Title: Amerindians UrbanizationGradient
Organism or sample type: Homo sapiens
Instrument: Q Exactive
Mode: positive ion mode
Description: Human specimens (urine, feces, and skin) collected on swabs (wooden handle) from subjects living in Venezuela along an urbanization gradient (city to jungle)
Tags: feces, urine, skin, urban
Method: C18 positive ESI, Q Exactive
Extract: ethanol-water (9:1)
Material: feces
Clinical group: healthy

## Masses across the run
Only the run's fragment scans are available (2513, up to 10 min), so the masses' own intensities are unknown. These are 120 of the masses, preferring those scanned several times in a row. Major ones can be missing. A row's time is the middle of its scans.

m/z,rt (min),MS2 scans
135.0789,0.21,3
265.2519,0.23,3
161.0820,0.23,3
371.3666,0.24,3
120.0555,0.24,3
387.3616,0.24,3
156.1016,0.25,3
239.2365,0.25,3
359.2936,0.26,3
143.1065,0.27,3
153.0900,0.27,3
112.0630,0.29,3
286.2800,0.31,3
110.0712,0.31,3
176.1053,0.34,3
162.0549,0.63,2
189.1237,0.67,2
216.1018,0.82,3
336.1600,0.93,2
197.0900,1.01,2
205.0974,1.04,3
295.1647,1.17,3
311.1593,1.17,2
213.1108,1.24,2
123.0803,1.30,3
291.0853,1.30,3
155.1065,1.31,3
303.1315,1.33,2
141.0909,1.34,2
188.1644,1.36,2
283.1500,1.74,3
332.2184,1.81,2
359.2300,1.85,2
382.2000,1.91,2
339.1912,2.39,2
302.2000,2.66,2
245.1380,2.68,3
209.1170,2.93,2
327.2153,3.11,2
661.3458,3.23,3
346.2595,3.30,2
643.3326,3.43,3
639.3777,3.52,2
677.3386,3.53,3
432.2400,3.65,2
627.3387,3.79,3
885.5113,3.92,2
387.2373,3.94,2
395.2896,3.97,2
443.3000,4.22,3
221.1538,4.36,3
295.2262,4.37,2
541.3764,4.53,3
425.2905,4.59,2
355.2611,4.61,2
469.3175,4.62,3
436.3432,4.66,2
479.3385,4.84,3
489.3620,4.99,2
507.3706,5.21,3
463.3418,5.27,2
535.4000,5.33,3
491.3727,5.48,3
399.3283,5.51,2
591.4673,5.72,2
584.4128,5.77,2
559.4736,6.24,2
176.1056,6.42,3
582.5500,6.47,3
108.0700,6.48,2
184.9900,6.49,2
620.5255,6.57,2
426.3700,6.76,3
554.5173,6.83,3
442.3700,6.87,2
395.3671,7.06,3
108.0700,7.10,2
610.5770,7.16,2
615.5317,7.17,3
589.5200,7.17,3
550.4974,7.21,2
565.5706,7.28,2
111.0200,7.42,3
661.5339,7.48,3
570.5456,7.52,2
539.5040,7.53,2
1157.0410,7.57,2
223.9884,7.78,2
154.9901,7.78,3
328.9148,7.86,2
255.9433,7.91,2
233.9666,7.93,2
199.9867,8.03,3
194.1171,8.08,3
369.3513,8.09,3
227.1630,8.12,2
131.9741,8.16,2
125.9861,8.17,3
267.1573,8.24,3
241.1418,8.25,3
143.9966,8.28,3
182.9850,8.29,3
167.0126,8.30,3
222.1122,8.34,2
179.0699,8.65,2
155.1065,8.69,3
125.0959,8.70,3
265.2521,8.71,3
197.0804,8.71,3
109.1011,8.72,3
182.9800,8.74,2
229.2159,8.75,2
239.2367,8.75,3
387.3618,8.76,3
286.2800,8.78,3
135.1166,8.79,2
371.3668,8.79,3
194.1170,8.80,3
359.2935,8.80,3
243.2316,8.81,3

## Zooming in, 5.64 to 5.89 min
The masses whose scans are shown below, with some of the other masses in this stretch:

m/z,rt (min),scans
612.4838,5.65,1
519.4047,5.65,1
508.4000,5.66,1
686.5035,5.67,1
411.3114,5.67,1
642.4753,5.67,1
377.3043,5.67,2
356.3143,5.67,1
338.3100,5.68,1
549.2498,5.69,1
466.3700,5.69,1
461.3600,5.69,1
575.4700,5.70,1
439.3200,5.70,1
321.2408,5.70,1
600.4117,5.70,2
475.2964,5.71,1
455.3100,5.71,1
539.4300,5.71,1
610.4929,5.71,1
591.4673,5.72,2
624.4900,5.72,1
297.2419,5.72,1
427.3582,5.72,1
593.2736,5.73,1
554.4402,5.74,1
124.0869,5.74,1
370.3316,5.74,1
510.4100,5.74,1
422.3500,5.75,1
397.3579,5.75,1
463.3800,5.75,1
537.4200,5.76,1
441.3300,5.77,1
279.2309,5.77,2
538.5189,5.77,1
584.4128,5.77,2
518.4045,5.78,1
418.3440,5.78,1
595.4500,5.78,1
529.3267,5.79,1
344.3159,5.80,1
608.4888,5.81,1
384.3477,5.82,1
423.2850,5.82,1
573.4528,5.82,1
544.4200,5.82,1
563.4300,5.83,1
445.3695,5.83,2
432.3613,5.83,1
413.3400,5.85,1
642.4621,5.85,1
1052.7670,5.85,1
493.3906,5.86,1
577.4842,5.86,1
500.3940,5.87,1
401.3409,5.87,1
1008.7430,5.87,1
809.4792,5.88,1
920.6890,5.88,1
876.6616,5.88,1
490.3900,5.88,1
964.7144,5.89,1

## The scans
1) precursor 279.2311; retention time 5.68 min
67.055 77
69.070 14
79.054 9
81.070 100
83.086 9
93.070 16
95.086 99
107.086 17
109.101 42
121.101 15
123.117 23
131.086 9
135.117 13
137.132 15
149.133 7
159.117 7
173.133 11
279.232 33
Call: Ion formula C18H31O2+; adduct and structure open. Likely class: Fatty Acyls.
Annotated peaks: m/z 67.055 C5H7+; m/z 69.070 C5H9+; m/z 79.054 C6H7+; m/z 81.070 C6H9+ (loss of C12H22O2); m/z 83.086 C6H11+ (loss of C12H20O2); m/z 93.070 C7H9+ (loss of C11H22O2); m/z 95.086 C7H11+ (loss of C11H20O2); m/z 107.086 C8H11+ (loss of C10H20O2); m/z 109.101 C8H13+ (loss of C10H18O2); m/z 123.117 C9H15+ (loss of C9H16O2); m/z 131.086 C10H11+; m/z 137.132 C10H17+ (loss of C8H14O2); m/z 149.133 C11H17+ (loss of C7H14O2); m/z 279.232 C18H31O2+ (precursor)

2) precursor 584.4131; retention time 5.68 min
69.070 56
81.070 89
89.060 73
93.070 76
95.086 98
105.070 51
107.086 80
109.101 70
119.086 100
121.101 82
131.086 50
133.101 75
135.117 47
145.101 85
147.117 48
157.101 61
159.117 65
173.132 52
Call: Ion formula C30H59NNaO8+; adduct and structure open. Another ion of the same compound would help confirm this.
Annotated peaks: m/z 69.070 C5H9+; m/z 81.070 C6H9+; m/z 93.070 C7H9+; m/z 95.086 C7H11+; m/z 105.070 C8H9+; m/z 107.086 C8H11+; m/z 109.101 C8H13+; m/z 119.086 C9H11+; m/z 131.086 C10H11+; m/z 145.101 C11H13+; m/z 147.117 C11H15+; m/z 157.101 C12H13+; m/z 159.117 C12H15+; m/z 173.132 C13H17+

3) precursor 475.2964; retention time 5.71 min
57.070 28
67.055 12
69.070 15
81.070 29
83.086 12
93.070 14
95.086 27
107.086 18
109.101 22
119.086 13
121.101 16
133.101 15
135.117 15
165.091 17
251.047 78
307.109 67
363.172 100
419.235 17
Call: [M+H]+ of C28H43O4P; best candidate, uncertain: bis(2,4-ditert-butylphenyl) hydrogen phosphate, CC(C)(C)c1ccc(OP(=O)(O)Oc2ccc(C(C)(C)C)cc2C(C)(C)C)c(C(C)(C)C)c1. Likely class: Organic phosphoric acids and derivatives. A better scan would help confirm this.
Candidates for C28H43O4P [M+H]+, with the chance of each: 0.52 bis(2,4-ditert-butylphenyl) hydrogen phosphate, CC(C)(C)c1ccc(OP(=O)(O)Oc2ccc(C(C)(C)C)cc2C(C)(C)C)c(C(C)(C)C)c1; 0.48 not listed
Annotated peaks: m/z 57.070 C4H9+; m/z 67.055 C5H7+; m/z 69.070 C5H9+; m/z 81.070 C6H9+; m/z 83.086 C6H11+; m/z 93.070 C7H9+; m/z 95.086 C7H11+; m/z 107.086 C8H11+; m/z 109.101 C8H13+; m/z 119.086 C9H11+; m/z 251.047 C12H12O4P+; m/z 307.109 C16H20O4P+ (loss of C12H24); m/z 363.172 C20H28O4P+ (loss of C8H16); m/z 419.235 C24H36O4P+ (loss of C4H8)

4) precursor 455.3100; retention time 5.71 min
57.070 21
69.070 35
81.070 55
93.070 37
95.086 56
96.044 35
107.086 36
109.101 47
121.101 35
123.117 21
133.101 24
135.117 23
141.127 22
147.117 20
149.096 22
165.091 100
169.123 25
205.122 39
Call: By mass alone: 147.117 C11H15+, 123.117 C9H15+, 109.101 C8H13+, 107.086 C8H11+, 95.086 C7H11+, 93.070 C7H9+, 81.070 C6H9+, 69.070 C5H9+, 57.070 C4H9+. Formula candidates: C24H43N2O6+ 0.18.

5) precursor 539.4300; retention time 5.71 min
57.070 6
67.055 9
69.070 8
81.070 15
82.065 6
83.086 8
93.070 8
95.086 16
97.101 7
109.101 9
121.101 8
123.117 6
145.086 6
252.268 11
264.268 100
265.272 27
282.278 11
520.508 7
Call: By mass alone: 123.117 C9H15+, 109.101 C8H13+, 97.101 C7H13+, 95.086 C7H11+, 93.070 C7H9+, 83.086 C6H11+, 82.065 C5H8N+, 81.070 C6H9+, 69.070 C5H9+, 67.055 C5H7+, 57.070 C4H9+.

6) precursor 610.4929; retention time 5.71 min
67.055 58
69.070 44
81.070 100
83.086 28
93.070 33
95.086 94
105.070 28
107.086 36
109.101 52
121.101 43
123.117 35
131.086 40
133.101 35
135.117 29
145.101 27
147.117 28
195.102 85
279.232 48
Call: By mass alone: 147.117 C11H15+, 145.101 C11H13+, 131.086 C10H11+, 123.117 C9H15+, 109.101 C8H13+, 107.086 C8H11+, 105.070 C8H9+, 95.086 C7H11+, 93.070 C7H9+, 83.086 C6H11+, 81.070 C6H9+, 69.070 C5H9+, 67.055 C5H7+.

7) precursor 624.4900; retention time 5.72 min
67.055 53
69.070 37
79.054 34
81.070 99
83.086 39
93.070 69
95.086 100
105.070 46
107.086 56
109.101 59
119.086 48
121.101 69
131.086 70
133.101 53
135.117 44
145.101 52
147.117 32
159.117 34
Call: By mass alone: 159.117 C12H15+, 147.117 C11H15+, 145.101 C11H13+, 131.086 C10H11+, 119.086 C9H11+, 109.101 C8H13+, 107.086 C8H11+, 105.070 C8H9+, 95.086 C7H11+, 93.070 C7H9+, 83.086 C6H11+, 81.070 C6H9+, 79.054 C6H7+, 69.070 C5H9+, 67.055 C5H7+.

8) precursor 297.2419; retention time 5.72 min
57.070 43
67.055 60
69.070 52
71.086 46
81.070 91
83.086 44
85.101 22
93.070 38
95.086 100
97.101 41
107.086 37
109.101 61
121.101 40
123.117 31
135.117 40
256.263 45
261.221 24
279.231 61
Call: Ion formula C18H33O3+; adduct and structure open.
Annotated peaks: m/z 57.070 C4H9+; m/z 67.055 C5H7+; m/z 69.070 C5H9+; m/z 71.086 C5H11+; m/z 81.070 C6H9+; m/z 83.086 C6H11+; m/z 85.101 C6H13+; m/z 93.070 C7H9+; m/z 95.086 C7H11+; m/z 97.101 C7H13+; m/z 107.086 C8H11+ (loss of C10H22O3); m/z 109.101 C8H13+ (loss of C10H20O3); m/z 123.117 C9H15+ (loss of C9H18O3); m/z 261.221 C18H29O+ (loss of 2 H2O); m/z 279.231 C18H31O2+ (loss of H2O)

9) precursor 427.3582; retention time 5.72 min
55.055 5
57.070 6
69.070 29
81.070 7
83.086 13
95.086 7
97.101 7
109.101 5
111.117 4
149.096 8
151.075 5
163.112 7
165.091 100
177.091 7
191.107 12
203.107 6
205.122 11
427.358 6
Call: [M+H]+ of C29H46O2; a weak lead is CC(C)=CCCC(C)=CCCC(C)CCCC1(C)CCc2c(C)c(O)c(C)c(C)c2O1 or something close to it. Likely class: Prenol lipids.
Candidates for C29H46O2 [M+H]+, with the chance of each: 0.48 CC(C)=CCCC(C)=CCCC(C)CCCC1(C)CCc2c(C)c(O)c(C)c(C)c2O1; 0.52 not listed
Annotated peaks: m/z 55.055 C4H7+; m/z 57.070 C4H9+; m/z 69.070 C5H9+; m/z 81.070 C6H9+; m/z 83.086 C6H11+; m/z 95.086 C7H11+; m/z 97.101 C7H13+; m/z 109.101 C8H13+; m/z 149.096 C10H13O+; m/z 151.075 C9H11O2+; m/z 163.112 C11H15O+; m/z 165.091 C10H13O2+; m/z 177.091 C11H13O2+; m/z 191.107 C12H15O2+; m/z 203.107 C13H15O2+; m/z 205.122 C13H17O2+; m/z 427.358 C29H47O2+ (precursor)

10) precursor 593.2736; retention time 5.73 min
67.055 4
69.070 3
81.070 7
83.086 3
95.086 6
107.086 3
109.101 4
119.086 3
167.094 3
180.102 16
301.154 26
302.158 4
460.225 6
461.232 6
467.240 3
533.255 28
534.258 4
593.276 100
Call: Precursor loses C2H4O2 to 533.255, C5H8O4 to 461.232. By mass alone: 119.086 C9H11+, 109.101 C8H13+, 107.086 C8H11+, 95.086 C7H11+, 83.086 C6H11+, 81.070 C6H9+, 69.070 C5H9+, 67.055 C5H7+.

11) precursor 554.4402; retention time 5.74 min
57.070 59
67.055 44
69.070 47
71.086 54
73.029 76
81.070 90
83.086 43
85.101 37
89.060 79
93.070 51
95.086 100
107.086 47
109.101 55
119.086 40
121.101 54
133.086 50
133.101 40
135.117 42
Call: Ion C32H60NO6+, likely [M+NH4]+ of C32H56O6; structure open.
Annotated peaks: m/z 57.070 C4H9+; m/z 67.055 C5H7+; m/z 69.070 C5H9+; m/z 71.086 C5H11+; m/z 73.029 C3H5O2+; m/z 81.070 C6H9+; m/z 83.086 C6H11+; m/z 85.101 C6H13+; m/z 93.070 C7H9+; m/z 95.086 C7H11+; m/z 107.086 C8H11+; m/z 109.101 C8H13+; m/z 119.086 C9H11+

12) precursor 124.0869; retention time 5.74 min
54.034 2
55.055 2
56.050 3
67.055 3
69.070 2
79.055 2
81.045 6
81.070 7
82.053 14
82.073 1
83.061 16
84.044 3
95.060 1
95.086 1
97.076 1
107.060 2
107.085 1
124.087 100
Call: Ion formula C6H10N3+; adduct and structure open.
Annotated peaks: m/z 54.034 C3H4N+ (loss of C3H6N2); m/z 55.055 C4H7+ (loss of C2H3N3); m/z 56.050 C3H6N+ (loss of C3H4N2); m/z 67.055 C5H7+ (loss of CH3N3); m/z 69.070 C5H9+ (loss of CHN3); m/z 81.045 C4H5N2+ (loss of C2H5N); m/z 83.061 C4H7N2+ (loss of C2H3N); m/z 95.060 C5H7N2+ (loss of CH3N); m/z 107.060 C6H7N2+ (loss of NH3); m/z 124.087 C6H10N3+ (precursor)

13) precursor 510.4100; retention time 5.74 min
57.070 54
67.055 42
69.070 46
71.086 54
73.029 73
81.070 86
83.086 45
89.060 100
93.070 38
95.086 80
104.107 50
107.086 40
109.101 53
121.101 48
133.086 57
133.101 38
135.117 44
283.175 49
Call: By mass alone: 109.101 C8H13+, 107.086 C8H11+, 104.107 C5H14NO+, 95.086 C7H11+, 93.070 C7H9+, 89.060 C4H9O2+, 83.086 C6H11+, 81.070 C6H9+, 73.029 C3H5O2+, 71.086 C5H11+, 69.070 C5H9+, 67.055 C5H7+, 57.070 C4H9+. Possible markers: 104.107 (choline), 89.060 (polyethylene glycol unit).

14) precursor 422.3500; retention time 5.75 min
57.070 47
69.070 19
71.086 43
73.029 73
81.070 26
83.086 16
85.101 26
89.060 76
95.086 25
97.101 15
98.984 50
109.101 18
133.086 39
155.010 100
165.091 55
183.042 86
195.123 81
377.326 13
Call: By mass alone: 109.101 C8H13+, 97.101 C7H13+, 95.086 C7H11+, 89.060 C4H9O2+, 85.101 C6H13+, 83.086 C6H11+, 81.070 C6H9+, 73.029 C3H5O2+, 71.086 C5H11+, 69.070 C5H9+, 57.070 C4H9+. Possible markers: 89.060 (polyethylene glycol unit).

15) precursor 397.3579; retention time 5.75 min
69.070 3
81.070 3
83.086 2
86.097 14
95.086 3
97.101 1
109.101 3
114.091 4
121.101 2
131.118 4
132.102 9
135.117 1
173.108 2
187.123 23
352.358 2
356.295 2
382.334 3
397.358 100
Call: By mass alone: 109.101 C8H13+, 97.101 C7H13+, 95.086 C7H11+, 86.097 C5H12N+, 83.086 C6H11+, 81.070 C6H9+, 69.070 C5H9+. Possible markers: 86.097 (leucine or isoleucine immonium).

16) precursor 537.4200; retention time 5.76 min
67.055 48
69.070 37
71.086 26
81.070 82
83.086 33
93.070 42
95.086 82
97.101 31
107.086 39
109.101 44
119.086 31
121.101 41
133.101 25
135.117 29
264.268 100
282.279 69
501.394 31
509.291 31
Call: By mass alone: 119.086 C9H11+, 109.101 C8H13+, 107.086 C8H11+, 97.101 C7H13+, 95.086 C7H11+, 93.070 C7H9+, 83.086 C6H11+, 81.070 C6H9+, 71.086 C5H11+, 69.070 C5H9+, 67.055 C5H7+.

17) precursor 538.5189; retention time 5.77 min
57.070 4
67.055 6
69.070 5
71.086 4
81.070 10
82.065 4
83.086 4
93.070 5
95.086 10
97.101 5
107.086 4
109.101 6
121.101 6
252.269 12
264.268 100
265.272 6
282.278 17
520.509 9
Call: Level 3: Cer 18:1;O2/16:0 | C34H67NO3 | [M+H]+.
Annotated peaks: m/z 67.055 C5H7+; m/z 69.070 C5H9+; m/z 81.070 C6H9+; m/z 82.065 C5H8N+; m/z 83.086 C6H11+; m/z 93.070 C7H9+; m/z 95.086 C7H11+; m/z 97.101 C7H13+; m/z 107.086 C8H11+; m/z 109.101 C8H13+; m/z 252.269 C17H34N+; m/z 264.268 C18H34N+; m/z 282.278 C18H36NO+; m/z 520.509 C34H66NO2+ (loss of H2O)

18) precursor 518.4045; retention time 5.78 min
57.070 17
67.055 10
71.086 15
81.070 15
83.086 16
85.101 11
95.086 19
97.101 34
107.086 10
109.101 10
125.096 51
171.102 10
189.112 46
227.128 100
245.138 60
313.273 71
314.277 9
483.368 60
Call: Best ion formula, uncertain: C28H56NO7+.
Annotated peaks: m/z 57.070 C4H9+; m/z 67.055 C5H7+; m/z 71.086 C5H11+; m/z 81.070 C6H9+; m/z 83.086 C6H11+; m/z 85.101 C6H13+; m/z 95.086 C7H11+; m/z 97.101 C7H13+; m/z 107.086 C8H11+; m/z 109.101 C8H13+; m/z 125.096 C8H13O+; m/z 171.102 C9H15O3+; m/z 189.112 C9H17O4+; m/z 227.128 C12H19O4+; m/z 245.138 C12H21O5+; m/z 313.273 C19H37O3+; m/z 483.368 C28H51O6+ (loss of H2O + NH3)

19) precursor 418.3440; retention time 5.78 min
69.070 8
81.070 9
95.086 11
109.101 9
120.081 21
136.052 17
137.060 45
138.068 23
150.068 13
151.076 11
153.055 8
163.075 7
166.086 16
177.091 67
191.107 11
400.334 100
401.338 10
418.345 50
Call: Precursor loses H2O to 400.334. Formula candidates: C25H44N3O2+ 0.72. The first would be C25H43N3O2 as [M+H]+. Assuming C25H44N3O2+: assigned ions: 400.334 C25H42N3O+, 191.107 C12H15O2+, 177.091 C11H13O2+, 166.086 C9H12NO2+, 163.075 C10H11O2+, 151.076 C9H11O2+, 137.060 C8H9O2+, 120.081 C8H10N+, 109.101 C8H13+, 95.086 C7H11+, 81.070 C6H9+, 69.070 C5H9+.

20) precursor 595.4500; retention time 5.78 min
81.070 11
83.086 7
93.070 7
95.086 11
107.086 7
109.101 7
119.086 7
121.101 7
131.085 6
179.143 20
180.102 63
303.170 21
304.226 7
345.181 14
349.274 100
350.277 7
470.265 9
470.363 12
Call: By mass alone: 131.085 C10H11+, 119.086 C9H11+, 109.101 C8H13+, 107.086 C8H11+, 95.086 C7H11+, 93.070 C7H9+, 83.086 C6H11+, 81.070 C6H9+.

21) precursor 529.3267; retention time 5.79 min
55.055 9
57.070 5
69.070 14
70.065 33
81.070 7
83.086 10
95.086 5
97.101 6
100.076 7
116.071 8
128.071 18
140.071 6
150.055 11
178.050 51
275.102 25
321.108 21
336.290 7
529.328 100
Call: Best ion formula, uncertain: C30H45N2O6+. Likely class: Carboxylic acids and derivatives.
Annotated peaks: m/z 55.055 C4H7+; m/z 57.070 C4H9+; m/z 69.070 C5H9+; m/z 70.065 C4H8N+; m/z 81.070 C6H9+; m/z 83.086 C6H11+; m/z 95.086 C7H11+; m/z 97.101 C7H13+; m/z 100.076 C5H10NO+; m/z 116.071 C5H10NO2+; m/z 128.071 C6H10NO2+; m/z 140.071 C7H10NO2+; m/z 150.055 C8H8NO2+; m/z 178.050 C9H8NO3+; m/z 275.102 C14H15N2O4+; m/z 321.108 C15H17N2O6+; m/z 336.290 C21H38NO2+ (loss of C9H7NO4); m/z 529.328 C30H45N2O6+ (precursor)

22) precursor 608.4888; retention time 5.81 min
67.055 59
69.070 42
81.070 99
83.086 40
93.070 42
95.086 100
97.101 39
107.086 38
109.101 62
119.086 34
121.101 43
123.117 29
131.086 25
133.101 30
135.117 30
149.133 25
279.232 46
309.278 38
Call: Best ion formula, uncertain: C36H66NO6+. Another ion of the same compound would help confirm this.
Annotated peaks: m/z 67.055 C5H7+; m/z 69.070 C5H9+; m/z 81.070 C6H9+; m/z 83.086 C6H11+; m/z 93.070 C7H9+; m/z 95.086 C7H11+; m/z 97.101 C7H13+; m/z 107.086 C8H11+; m/z 109.101 C8H13+; m/z 119.086 C9H11+; m/z 123.117 C9H15+; m/z 131.086 C10H11+; m/z 149.133 C11H17+; m/z 279.232 C18H31O2+; m/z 309.278 C20H37O2+

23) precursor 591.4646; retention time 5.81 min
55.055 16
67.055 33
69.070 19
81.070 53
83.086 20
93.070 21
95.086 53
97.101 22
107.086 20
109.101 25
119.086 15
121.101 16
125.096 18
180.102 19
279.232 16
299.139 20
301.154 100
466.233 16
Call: Ion C36H63O6+, likely [M+H]+ of C36H62O6; structure open.
Candidates for C36H62O6 [M+H]+, with the chance of each: 0.16 CCCCCC1OC1CC=CCCCCCCC(C(=O)O)C(CCCCCCC=CCC1OC1CCCCC)C(=O)O; 0.84 not listed
Annotated peaks: m/z 55.055 C4H7+; m/z 67.055 C5H7+; m/z 69.070 C5H9+; m/z 81.070 C6H9+; m/z 83.086 C6H11+; m/z 93.070 C7H9+; m/z 95.086 C7H11+; m/z 97.101 C7H13+; m/z 107.086 C8H11+; m/z 109.101 C8H13+; m/z 119.086 C9H11+; m/z 125.096 C8H13O+; m/z 279.232 C18H31O2+

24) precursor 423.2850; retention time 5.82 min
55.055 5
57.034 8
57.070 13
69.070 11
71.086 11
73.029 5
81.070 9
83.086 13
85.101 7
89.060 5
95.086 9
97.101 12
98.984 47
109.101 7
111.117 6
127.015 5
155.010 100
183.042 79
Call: Likely the lipid LPA O-18:1 (C21H43O6P, [M+H]+).
Annotated peaks: m/z 55.055 C4H7+; m/z 57.034 C3H5O+; m/z 57.070 C4H9+; m/z 69.070 C5H9+; m/z 71.086 C5H11+; m/z 73.029 C3H5O2+; m/z 81.070 C6H9+; m/z 83.086 C6H11+; m/z 85.101 C6H13+; m/z 95.086 C7H11+; m/z 97.101 C7H13+; m/z 98.984 H4O4P+; m/z 109.101 C8H13+; m/z 111.117 C8H15+; m/z 127.015 C2H8O4P+; m/z 155.010 C3H8O5P+; m/z 183.042 C5H12O5P+

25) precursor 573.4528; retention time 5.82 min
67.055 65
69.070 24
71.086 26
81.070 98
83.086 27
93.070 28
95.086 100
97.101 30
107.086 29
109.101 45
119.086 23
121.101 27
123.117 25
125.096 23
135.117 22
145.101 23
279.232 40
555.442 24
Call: Best ion formula, uncertain: C34H62NaO5+. The call may need more than this one scan.
Annotated peaks: m/z 67.055 C5H7+; m/z 69.070 C5H9+; m/z 71.086 C5H11+; m/z 81.070 C6H9+; m/z 83.086 C6H11+; m/z 93.070 C7H9+; m/z 95.086 C7H11+; m/z 97.101 C7H13+; m/z 107.086 C8H11+; m/z 109.101 C8H13+; m/z 119.086 C9H11+; m/z 123.117 C9H15+; m/z 125.096 C8H13O+; m/z 145.101 C11H13+; m/z 555.442 C34H60NaO4+ (loss of H2O)

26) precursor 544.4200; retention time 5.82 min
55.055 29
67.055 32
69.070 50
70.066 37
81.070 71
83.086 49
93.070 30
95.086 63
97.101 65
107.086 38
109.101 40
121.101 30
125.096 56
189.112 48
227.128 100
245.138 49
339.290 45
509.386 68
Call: Ion formula C30H58NO7+; adduct and structure open. Likely class: Glycerolipids.
Annotated peaks: m/z 55.055 C4H7+; m/z 67.055 C5H7+; m/z 69.070 C5H9+; m/z 81.070 C6H9+; m/z 83.086 C6H11+; m/z 93.070 C7H9+; m/z 95.086 C7H11+; m/z 97.101 C7H13+; m/z 107.086 C8H11+; m/z 109.101 C8H13+; m/z 125.096 C8H13O+; m/z 189.112 C9H17O4+; m/z 227.128 C12H19O4+; m/z 245.138 C12H21O5+; m/z 339.290 C21H39O3+; m/z 509.386 C30H53O6+ (loss of H2O + NH3)

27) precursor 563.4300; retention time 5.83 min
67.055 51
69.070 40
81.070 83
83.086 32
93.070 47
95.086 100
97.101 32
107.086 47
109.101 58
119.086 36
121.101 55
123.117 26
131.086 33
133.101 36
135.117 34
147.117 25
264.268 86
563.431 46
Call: Ion formula C34H59O6+; adduct and structure open.
Annotated peaks: m/z 67.055 C5H7+; m/z 69.070 C5H9+; m/z 81.070 C6H9+; m/z 83.086 C6H11+; m/z 93.070 C7H9+; m/z 95.086 C7H11+; m/z 97.101 C7H13+; m/z 107.086 C8H11+; m/z 109.101 C8H13+; m/z 119.086 C9H11+; m/z 123.117 C9H15+; m/z 131.086 C10H11+; m/z 147.117 C11H15+; m/z 563.431 C34H59O6+ (precursor)

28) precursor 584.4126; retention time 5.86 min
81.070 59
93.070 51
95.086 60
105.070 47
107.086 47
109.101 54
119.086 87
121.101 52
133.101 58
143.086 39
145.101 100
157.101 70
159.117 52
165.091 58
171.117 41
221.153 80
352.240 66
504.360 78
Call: Best formula C32H54O8 as [M+NH4]+; not identified further.
Annotated peaks: m/z 81.070 C6H9+; m/z 93.070 C7H9+; m/z 95.086 C7H11+; m/z 105.070 C8H9+; m/z 107.086 C8H11+; m/z 109.101 C8H13+; m/z 119.086 C9H11+; m/z 143.086 C11H11+; m/z 145.101 C11H13+; m/z 157.101 C12H13+; m/z 159.117 C12H15+; m/z 165.091 C10H13O2+; m/z 171.117 C13H15+; m/z 221.153 C14H21O2+

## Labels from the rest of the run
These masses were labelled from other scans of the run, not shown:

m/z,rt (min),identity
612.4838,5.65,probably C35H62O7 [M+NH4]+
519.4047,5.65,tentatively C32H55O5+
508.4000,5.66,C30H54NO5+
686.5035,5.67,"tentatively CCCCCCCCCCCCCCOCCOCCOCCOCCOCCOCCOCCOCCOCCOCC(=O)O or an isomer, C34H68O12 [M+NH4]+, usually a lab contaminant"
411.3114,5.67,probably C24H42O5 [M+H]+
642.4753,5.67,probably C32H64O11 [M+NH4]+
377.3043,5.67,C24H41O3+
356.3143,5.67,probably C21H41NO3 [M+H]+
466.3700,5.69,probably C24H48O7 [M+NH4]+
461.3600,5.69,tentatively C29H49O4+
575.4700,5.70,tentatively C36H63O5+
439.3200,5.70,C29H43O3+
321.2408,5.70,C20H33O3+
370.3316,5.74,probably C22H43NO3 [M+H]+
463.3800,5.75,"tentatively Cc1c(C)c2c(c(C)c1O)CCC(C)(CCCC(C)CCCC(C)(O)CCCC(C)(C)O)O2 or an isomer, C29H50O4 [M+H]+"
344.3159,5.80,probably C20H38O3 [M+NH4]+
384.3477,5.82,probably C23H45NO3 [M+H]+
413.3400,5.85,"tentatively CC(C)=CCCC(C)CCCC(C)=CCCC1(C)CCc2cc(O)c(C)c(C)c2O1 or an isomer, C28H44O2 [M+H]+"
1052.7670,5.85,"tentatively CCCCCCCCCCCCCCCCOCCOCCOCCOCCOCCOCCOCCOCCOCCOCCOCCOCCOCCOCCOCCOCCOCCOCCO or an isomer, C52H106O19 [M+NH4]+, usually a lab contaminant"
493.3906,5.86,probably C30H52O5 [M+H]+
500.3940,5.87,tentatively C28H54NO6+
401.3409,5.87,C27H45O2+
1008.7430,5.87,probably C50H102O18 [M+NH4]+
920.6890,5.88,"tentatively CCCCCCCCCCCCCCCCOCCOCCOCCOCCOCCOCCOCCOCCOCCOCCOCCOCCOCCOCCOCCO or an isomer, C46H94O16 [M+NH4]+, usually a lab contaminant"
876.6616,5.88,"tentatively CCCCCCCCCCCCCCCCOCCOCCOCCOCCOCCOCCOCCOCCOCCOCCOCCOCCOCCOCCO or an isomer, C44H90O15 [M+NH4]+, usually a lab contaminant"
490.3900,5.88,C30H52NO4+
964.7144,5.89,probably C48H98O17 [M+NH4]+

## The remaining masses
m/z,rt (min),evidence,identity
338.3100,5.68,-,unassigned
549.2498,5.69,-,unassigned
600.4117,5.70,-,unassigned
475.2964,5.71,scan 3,"tentatively bis(2,4-ditert-butylphenyl) hydrogen phosphate, C28H43O4P [M+H]+, usually a lab contaminant"
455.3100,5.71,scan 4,unassigned
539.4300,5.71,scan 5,unassigned
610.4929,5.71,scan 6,unassigned
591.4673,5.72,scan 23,probably C36H62O6 [M+H]+
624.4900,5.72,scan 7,unassigned
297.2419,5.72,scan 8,C18H33O3+
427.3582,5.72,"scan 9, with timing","tentatively CC(C)=CCCC(C)=CCCC(C)CCCC1(C)CCc2c(C)c(O)c(C)c(C)c2O1 or an isomer, C29H46O2 [M+H]+, though it may just be [M+H-2H2O]+ of the molecule that gives 463.3800 (C29H50O4)"
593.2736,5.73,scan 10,unassigned
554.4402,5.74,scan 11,probably C32H56O6 [M+NH4]+
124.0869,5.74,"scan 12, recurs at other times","C6H10N3+ (perhaps background, or a peak's tail)"
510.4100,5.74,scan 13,unassigned
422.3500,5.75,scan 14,unassigned
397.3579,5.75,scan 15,unassigned
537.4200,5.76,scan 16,unassigned
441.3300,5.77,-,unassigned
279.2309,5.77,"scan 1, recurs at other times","C18H31O2+ (perhaps background, or a peak's tail)"
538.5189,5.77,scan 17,"Cer 18:1;O2/16:0, C34H67NO3 [M+H]+"
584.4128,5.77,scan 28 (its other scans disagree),probably C32H54O8 [M+NH4]+
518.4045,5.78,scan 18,tentatively C28H56NO7+
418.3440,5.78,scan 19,unassigned
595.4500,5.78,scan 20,unassigned
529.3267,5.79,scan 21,tentatively C30H45N2O6+
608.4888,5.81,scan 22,tentatively C36H66NO6+
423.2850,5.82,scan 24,"likely LPA O-18:1, C21H43O6P [M+H]+"
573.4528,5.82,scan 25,tentatively C34H62NaO5+
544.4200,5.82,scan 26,C30H58NO7+
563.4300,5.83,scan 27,C34H59O6+
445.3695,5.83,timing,probably [M+H-H2O]+ of the molecule that gives 463.3800 (C29H50O4)
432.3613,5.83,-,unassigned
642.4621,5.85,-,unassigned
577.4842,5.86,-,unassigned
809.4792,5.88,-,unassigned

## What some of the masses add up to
- At 5.75 min, 2 masses probably come from one molecule, tentatively Cc1c(C)c2c(c(C)c1O)CCC(C)(CCCC(C)CCCC(C)(O)CCCC(C)(C)O)O2 or an isomer (C29H50O4): 463.3800 [M+H]+ and 445.3695 [M+H-H2O]+.